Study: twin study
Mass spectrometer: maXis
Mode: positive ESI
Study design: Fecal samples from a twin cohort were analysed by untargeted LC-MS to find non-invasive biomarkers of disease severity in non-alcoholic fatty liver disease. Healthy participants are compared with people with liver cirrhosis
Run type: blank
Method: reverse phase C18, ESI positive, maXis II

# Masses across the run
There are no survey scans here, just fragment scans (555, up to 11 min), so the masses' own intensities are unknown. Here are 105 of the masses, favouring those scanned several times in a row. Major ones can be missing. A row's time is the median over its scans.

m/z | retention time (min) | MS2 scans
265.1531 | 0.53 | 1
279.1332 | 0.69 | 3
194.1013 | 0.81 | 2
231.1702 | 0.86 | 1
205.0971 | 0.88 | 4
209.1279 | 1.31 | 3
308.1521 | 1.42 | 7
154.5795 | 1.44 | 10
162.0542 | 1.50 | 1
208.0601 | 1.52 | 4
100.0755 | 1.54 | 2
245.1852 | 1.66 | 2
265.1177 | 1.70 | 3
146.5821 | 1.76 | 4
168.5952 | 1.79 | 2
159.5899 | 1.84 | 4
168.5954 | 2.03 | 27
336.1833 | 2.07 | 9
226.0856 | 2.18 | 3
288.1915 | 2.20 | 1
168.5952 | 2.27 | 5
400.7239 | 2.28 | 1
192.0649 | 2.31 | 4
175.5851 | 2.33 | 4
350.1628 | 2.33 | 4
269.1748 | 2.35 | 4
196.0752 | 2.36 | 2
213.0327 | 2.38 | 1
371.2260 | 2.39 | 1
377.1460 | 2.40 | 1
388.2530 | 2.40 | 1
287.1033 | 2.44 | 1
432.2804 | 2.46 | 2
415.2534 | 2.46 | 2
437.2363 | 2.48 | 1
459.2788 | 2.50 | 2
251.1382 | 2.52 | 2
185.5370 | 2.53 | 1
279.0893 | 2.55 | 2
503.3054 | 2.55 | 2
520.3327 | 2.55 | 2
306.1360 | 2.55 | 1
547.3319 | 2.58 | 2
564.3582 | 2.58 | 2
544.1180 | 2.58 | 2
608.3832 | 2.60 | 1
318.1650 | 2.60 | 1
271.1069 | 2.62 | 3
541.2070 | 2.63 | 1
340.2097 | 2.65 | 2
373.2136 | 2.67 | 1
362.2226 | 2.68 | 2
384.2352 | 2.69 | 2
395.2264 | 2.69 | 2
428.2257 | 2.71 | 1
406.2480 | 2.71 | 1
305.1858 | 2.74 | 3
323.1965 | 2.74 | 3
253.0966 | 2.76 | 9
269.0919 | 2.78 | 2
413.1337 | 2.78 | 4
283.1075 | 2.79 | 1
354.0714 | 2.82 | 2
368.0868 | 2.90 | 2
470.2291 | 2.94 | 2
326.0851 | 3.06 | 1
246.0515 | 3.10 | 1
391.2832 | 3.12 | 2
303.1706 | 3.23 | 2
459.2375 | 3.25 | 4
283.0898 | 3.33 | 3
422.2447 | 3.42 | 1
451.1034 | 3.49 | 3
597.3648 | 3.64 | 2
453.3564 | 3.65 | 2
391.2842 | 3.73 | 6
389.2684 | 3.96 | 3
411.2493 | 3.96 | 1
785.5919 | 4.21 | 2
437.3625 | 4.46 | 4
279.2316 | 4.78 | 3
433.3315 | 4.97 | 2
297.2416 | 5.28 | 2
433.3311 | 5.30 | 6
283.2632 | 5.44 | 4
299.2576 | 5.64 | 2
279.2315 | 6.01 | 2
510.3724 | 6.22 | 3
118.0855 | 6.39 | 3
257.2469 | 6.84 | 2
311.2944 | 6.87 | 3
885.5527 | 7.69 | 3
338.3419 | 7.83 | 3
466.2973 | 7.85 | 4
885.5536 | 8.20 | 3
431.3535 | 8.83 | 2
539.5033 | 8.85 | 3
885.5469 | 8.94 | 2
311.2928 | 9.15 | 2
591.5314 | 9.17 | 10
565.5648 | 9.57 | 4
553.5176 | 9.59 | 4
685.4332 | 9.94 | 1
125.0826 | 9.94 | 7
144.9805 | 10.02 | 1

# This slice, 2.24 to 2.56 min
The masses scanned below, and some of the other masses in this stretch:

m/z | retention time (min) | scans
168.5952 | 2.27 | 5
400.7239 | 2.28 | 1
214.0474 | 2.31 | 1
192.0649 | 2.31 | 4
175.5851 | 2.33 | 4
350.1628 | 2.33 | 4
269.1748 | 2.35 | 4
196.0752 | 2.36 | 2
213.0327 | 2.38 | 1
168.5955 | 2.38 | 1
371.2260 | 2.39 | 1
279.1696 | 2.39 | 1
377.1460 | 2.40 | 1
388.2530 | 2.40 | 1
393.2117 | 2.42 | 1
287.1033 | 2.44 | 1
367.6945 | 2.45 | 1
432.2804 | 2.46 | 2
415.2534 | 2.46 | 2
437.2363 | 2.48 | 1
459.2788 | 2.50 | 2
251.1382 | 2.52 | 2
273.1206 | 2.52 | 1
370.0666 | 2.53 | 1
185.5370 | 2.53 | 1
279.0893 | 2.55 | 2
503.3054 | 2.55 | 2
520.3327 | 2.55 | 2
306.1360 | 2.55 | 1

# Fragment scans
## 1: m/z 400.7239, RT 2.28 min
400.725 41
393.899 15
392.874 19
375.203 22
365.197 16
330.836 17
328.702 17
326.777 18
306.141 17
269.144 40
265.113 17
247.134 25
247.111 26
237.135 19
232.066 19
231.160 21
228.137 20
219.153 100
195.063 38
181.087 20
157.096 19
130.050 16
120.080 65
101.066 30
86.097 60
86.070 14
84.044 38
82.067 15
Low-mass fragments fit 130.050 C5H8NO3+, 120.080 C8H10N+, 84.044 C4H6NO+. Formula: undetermined. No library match.

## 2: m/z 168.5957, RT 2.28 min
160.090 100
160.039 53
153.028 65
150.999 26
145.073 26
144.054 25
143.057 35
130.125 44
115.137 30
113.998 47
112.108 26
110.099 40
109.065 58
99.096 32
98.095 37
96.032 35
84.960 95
Formula: undetermined. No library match.

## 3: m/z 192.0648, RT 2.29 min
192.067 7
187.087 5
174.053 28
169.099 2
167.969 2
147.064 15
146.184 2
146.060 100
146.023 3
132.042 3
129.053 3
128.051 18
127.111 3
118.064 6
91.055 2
Tentatively (2-oxo-2,3-dihydro-1H-indol-3-yl)acetic acid, O=C(O)CC1C(O)=Nc2ccccc21 (C10H9NO3, [M+H]+). This scan alone may not settle the call.
Fragment ions: 118.064 = C8H8N+ (loss of C2H2O3) | 146.060 = C9H8NO+ (loss of CH2O2) | 192.067 = precursor
Chance of each structure for C10H9NO3 [M+H]+: (2-oxo-2,3-dihydro-1H-indol-3-yl)acetic acid, O=C(O)CC1C(O)=Nc2ccccc21: 0.57 | 5-hydroxyindole-3-acetic acid, O=C(O)Cc1c[nH]c2ccc(O)cc12: 0.04 | none of these: 0.39

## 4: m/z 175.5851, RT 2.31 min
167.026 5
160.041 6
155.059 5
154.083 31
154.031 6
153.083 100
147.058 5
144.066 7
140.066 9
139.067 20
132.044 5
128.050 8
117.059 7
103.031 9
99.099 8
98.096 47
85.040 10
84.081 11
Formula: undetermined. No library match.

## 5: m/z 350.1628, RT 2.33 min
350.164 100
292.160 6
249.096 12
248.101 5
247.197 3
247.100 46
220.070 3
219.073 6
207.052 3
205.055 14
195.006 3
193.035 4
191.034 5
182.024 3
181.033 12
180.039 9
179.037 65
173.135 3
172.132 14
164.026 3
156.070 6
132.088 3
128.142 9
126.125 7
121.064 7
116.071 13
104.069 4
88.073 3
Low-mass fragments fit 128.142 C8H18N+, 116.071 C5H10NO2+, 104.069 C4H10NO2+. Formula: undetermined. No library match.

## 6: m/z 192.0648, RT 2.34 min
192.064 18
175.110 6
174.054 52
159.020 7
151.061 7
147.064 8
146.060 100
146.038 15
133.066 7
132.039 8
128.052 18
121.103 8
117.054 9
Tentatively (2-oxo-2,3-dihydro-1H-indol-3-yl)acetic acid, O=C(O)CC1C(O)=Nc2ccccc21 (C10H9NO3, [M+H]+). This scan alone may not settle the call.
Fragment ions: 146.060 = C9H8NO+ (loss of CH2O2) | 174.054 = C10H8NO2+ (loss of H2O) | 192.064 = precursor
Chance of each structure for C10H9NO3 [M+H]+: (2-oxo-2,3-dihydro-1H-indol-3-yl)acetic acid, O=C(O)CC1C(O)=Nc2ccccc21: 0.57 | 5-hydroxyindole-3-acetic acid, O=C(O)Cc1c[nH]c2ccc(O)cc12: 0.04 | none of these: 0.39

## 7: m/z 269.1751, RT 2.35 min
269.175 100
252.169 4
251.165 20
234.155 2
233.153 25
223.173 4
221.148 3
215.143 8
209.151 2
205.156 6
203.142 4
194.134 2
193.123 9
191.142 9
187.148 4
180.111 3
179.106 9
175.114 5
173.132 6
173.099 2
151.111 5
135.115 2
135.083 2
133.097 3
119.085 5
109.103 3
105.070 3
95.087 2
C15H25O4+; most likely C15H24O4 as [M+H]+. No structure assigned.
Fragment ions: 105.070 = C8H9+ (loss of C7H16O4) | 119.085 = C9H11+ (loss of C6H14O4) | 135.115 = C10H15+ (loss of C5H10O4) | 151.111 = C10H15O+ (loss of C5H10O3) | 173.132 = C13H17+ | 179.106 = C11H15O2+ (loss of C4H10O2) | 187.148 = C14H19+ | 191.142 = C13H19O+ (loss of C2H6O3) | 193.123 = C12H17O2+ (loss of C3H8O2) | 203.142 = C14H19O+ | 215.143 = C15H19O+ (loss of 3 H2O) | 233.153 = C15H21O2+ (loss of 2 H2O) | 269.175 = precursor
Chance of each structure for C15H24O4 [M+H]+: Deoxydihydro-artemisinin, CC1CCC2C(C)C(O)OC3OC4(C)CCC1C32O4: 0.10 | CC1CCC2C(C)COC3OC4(C)CCC1C32OO4: 0.03 | none of these: 0.87

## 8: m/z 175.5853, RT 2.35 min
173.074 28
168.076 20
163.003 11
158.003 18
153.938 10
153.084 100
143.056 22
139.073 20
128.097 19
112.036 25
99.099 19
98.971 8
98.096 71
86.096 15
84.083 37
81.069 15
Formula: undetermined. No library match.

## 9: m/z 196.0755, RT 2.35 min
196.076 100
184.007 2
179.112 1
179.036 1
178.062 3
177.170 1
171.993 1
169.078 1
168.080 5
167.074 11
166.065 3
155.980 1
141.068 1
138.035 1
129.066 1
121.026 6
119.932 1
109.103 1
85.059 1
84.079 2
C13H10NO+; most likely C13H9NO as [M+H]+. No structure assigned.

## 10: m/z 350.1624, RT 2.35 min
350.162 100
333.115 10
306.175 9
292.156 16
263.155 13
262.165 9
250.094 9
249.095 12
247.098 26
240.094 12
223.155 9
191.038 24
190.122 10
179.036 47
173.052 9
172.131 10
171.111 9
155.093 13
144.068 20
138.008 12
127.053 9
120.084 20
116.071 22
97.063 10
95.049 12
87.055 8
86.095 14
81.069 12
Tentative composition C18H25ClN3O2+.
Fragment ions: 81.069 = C6H9+ | 86.095 = C5H12N+ | 87.055 = C3H7N2O+ | 95.049 = C6H7O+ | 127.053 = C10H7+ | 172.131 = C9H18NO2+ (loss of C9H7ClN2) | 179.036 = C9H8ClN2+ (loss of C9H17NO2) | 190.122 = C12H16NO+ (loss of C6H9ClN2O) | 223.155 = C13H21NO2+• | 247.098 = C14H16ClN2+ (loss of C4H9NO2) | 262.165 = C15H22N2O2+• | 292.156 = C16H23ClN3+ (loss of C2H2O2) | 350.162 = precursor
Chance of each structure for C18H24ClN3O2 [M+H]+: CCN(CCCC(C)Nc1ccnc2cccc(Cl)c12)CC(=O)O (in silico): 0.11 | none of these: 0.89

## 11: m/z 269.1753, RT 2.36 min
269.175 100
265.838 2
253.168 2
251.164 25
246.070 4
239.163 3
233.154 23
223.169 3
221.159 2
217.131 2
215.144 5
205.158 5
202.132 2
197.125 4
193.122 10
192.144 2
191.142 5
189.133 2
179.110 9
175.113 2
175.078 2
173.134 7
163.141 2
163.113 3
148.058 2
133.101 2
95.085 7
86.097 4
Mass differences fit H2O to 251.164, 2 H2O to 233.154, 3 H2O to 215.144, CH2O2 + H2O to 205.158. Low-mass fragments fit 133.101 C10H13+, 95.085 C7H11+, 86.097 C5H12N+. Formula: undetermined. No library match.

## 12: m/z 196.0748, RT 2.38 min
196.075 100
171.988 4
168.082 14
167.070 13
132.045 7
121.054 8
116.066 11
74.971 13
Tentative composition C13H10NO+.

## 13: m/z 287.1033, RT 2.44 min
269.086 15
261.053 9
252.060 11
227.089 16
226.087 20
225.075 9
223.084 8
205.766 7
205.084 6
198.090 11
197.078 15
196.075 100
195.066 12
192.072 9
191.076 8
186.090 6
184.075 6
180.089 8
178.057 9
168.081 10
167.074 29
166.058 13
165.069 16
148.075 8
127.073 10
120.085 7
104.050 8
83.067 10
C15H15N2O4+; most likely C15H14N2O4 as [M+H]+. No structure assigned.
Fragment ions: 148.075 = C9H10NO+ (loss of C6H5NO3) | 165.069 = C13H9+ (loss of C2H6N2O4) | 168.081 = C12H10N+ (loss of C3H5NO4) | 184.075 = C12H10NO+ (loss of C3H5NO3) | 186.090 = C12H12NO+ (loss of C3H3NO3) | 195.066 = C10H11O4+ (loss of C5H4N2) | 196.075 = C13H10NO+ (loss of C2H5NO3) | 198.090 = C13H12NO+ (loss of C2H3NO3) | 226.087 = C14H12NO2+ (loss of CH3NO2)

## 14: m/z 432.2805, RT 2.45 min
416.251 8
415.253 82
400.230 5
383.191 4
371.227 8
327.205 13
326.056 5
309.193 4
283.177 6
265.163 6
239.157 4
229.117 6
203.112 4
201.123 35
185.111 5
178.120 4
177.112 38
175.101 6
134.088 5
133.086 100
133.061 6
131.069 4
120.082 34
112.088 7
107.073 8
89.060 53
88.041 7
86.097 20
[M+NH4]+ of C18H38O10, probably Nonaethylene glycol, OCCOCCOCCOCCOCCOCCOCCOCCOCCO. Likely class: Organooxygen compounds.
Fragment ions: 89.060 = C4H9O2+ (*CCOCCO) | 131.069 = C6H11O3+ | 133.086 = C6H13O3+ (*CCOCCOCCO) | 177.112 = C8H17O4+ (*CCOCCOCCOCCO) | 327.205 = C17H29NO5+• | 371.227 = C16H35O9+ (*OCCOCCOCCOCCOCCOCCOCCOCCO) | 415.253 = C18H39O10+ (loss of NH3)
Chance of each structure for C18H38O10 [M+NH4]+: Nonaethylene glycol, OCCOCCOCCOCCOCCOCCOCCOCCOCCO: 0.80 | none of these: 0.20

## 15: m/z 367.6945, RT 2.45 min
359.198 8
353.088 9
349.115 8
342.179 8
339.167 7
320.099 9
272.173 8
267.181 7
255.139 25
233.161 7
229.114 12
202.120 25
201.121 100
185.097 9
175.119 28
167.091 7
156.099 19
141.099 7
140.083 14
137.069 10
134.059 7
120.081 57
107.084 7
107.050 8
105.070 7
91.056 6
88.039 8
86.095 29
Low-mass fragments fit 120.081 C8H10N+, 107.084 C8H11+, 107.050 C7H7O+, 105.070 C8H9+, 88.039 C3H6NO2+. Formula: undetermined. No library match.

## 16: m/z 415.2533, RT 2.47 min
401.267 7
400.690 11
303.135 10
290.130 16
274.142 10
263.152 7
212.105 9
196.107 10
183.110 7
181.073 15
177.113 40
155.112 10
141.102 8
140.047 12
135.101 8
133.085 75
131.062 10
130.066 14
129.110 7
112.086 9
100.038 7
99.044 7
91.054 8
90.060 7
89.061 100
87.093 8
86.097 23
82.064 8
Appears at about the same time as scan 14, and the two masses fit one molecule, C18H38O10, as [M+NH4]+ there and [M+H]+ here. Without that clue: Low-mass fragments fit 135.101 C6H15O3+, 99.044 C5H7O2+, 91.054 C7H7+. Formula: undetermined. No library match.

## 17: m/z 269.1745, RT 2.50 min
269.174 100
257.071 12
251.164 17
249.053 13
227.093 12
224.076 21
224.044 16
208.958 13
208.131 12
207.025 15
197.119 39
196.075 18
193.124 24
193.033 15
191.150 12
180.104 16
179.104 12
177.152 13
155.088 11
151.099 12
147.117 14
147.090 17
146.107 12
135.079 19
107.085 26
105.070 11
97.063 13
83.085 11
Tentative composition C15H25O4+. Much of the strong signal is not assigned to this ion.

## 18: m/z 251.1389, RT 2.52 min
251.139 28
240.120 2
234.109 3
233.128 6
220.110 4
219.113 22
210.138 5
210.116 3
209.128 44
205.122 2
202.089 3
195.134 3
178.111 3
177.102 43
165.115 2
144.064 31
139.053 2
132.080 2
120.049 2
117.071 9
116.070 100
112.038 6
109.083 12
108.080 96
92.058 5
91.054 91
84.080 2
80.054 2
Tentative: Lacosamide (C13H18N2O3, [M+H]+), COCC(NC(C)=O)C(=O)NCc1ccccc1, or a close isomer. Class: Organic acids and derivatives > Carboxylic acids and derivatives.
Fragment ions: 91.054 = C7H7+ (loss of C6H12N2O3) | 108.080 = C7H10N+ (loss of C6H9NO3) | 112.038 = C5H6NO2+ (loss of C8H13NO) | 116.070 = C5H10NO2+ (loss of C8H9NO) | 144.064 = C6H10NO3+ (loss of C7H9N) | 177.102 = C10H13N2O+ (loss of C3H6O2) | 209.128 = C11H17N2O2+ (loss of C2H2O) | 219.113 = C12H15N2O2+ (loss of CH4O) | 251.139 = precursor

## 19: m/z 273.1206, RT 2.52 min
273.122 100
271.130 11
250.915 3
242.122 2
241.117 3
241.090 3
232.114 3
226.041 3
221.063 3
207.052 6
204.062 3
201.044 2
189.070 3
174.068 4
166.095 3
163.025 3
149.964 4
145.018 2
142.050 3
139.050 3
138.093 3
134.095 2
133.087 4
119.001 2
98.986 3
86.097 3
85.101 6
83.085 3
Comes out with scan 18, and together they fit one molecule, C13H18N2O3, as [M+H]+ there and [M+Na]+ here. Without that clue: Low-mass fragments fit 142.050 C6H8NO3+, 139.050 C6H7N2O2+, 134.095 C9H12N+, 86.097 C5H12N+, 85.101 C6H13+, 83.085 C6H11+. Formula: undetermined. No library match.

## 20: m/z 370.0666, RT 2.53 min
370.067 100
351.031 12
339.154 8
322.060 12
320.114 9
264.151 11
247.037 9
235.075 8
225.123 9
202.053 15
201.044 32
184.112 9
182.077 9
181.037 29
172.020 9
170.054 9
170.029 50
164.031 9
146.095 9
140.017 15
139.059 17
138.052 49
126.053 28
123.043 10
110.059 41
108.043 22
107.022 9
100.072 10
Tentative composition C15H14F2N3O4S+.
Fragment ions: 110.059 = C6H8NO+ | 164.031 = C9H4F2N+ | 170.029 = C7H4F2N2O+• | 182.077 = C10H10F2N+ (loss of C5H4N2O4S) | 184.112 = C13H14N+ (loss of C2F2N2O4S) | 235.075 = C13H12FO3+ (loss of C2H2FN3OS) | 247.037 = C14H9F2S+ (loss of CH5N3O4) | 370.067 = precursor

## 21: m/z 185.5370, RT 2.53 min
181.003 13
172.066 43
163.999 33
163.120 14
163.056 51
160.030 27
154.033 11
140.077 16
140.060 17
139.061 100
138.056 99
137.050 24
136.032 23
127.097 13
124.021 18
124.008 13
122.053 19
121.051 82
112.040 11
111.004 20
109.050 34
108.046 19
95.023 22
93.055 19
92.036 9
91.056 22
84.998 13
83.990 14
Formula: undetermined. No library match.

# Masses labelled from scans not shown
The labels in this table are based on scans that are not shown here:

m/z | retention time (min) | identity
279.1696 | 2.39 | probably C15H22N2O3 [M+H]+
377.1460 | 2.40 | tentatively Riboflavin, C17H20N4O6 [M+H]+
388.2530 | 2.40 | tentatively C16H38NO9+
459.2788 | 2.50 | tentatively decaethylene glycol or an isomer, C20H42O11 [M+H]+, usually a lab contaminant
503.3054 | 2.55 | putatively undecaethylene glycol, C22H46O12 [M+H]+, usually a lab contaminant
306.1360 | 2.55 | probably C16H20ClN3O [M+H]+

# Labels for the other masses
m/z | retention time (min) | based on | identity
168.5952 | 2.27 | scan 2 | unknown
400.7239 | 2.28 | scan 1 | unknown
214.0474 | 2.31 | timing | probably [M+Na]+ of the molecule that gives 192.0649 (tentatively (2-oxo-2,3-dihydro-1H-indol-3-yl)acetic acid)
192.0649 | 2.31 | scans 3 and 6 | tentatively (2-oxo-2,3-dihydro-1H-indol-3-yl)acetic acid, C10H9NO3 [M+H]+
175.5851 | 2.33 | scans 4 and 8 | unknown
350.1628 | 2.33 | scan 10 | tentatively C18H25ClN3O2+
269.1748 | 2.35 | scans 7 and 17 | probably C15H24O4 [M+H]+
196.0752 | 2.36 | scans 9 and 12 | probably C13H9NO [M+H]+
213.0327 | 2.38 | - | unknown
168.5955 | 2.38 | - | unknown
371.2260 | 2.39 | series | probably an ethoxylated polymer, in a series 44.026 Da apart in neutral mass
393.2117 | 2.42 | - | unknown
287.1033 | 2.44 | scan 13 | probably C15H14N2O4 [M+H]+
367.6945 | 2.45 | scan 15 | unknown
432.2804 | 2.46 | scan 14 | likely Nonaethylene glycol, C18H38O10 [M+NH4]+, usually a lab contaminant
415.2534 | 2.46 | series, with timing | probably [M+H]+ of the molecule that gives 432.2804 (likely Nonaethylene glycol), usually a lab contaminant
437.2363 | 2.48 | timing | probably [M+Na]+ of the molecule that gives 432.2804 (likely Nonaethylene glycol), usually a lab contaminant
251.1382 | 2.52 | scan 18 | tentatively Lacosamide or an isomer, C13H18N2O3 [M+H]+
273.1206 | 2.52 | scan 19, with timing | probably [M+Na]+ of the molecule that gives 251.1382 (tentatively Lacosamide or an isomer)
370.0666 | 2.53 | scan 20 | tentatively C15H14F2N3O4S+
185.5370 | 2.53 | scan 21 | unknown
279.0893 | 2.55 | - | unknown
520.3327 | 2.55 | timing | probably [M+NH4]+ of the molecule that gives 503.3054 (putatively undecaethylene glycol), usually a lab contaminant

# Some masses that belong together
- At 2.31 min, 2 masses probably come from one molecule, tentatively (2-oxo-2,3-dihydro-1H-indol-3-yl)acetic acid (C10H9NO3): 192.0649 [M+H]+ and 214.0474 [M+Na]+.
- At 2.46 min, 3 masses probably come from one molecule, likely Nonaethylene glycol (C18H38O10), usually a lab contaminant: 432.2804 [M+NH4]+, 415.2534 [M+H]+ and 437.2363 [M+Na]+.
- At 2.52 min, 2 masses probably come from one molecule, tentatively Lacosamide or an isomer (C13H18N2O3): 251.1382 [M+H]+ and 273.1206 [M+Na]+.
- At 2.55 min, 2 masses probably come from one molecule, putatively undecaethylene glycol (C22H46O12), usually a lab contaminant: 503.3054 [M+H]+ and 520.3327 [M+NH4]+.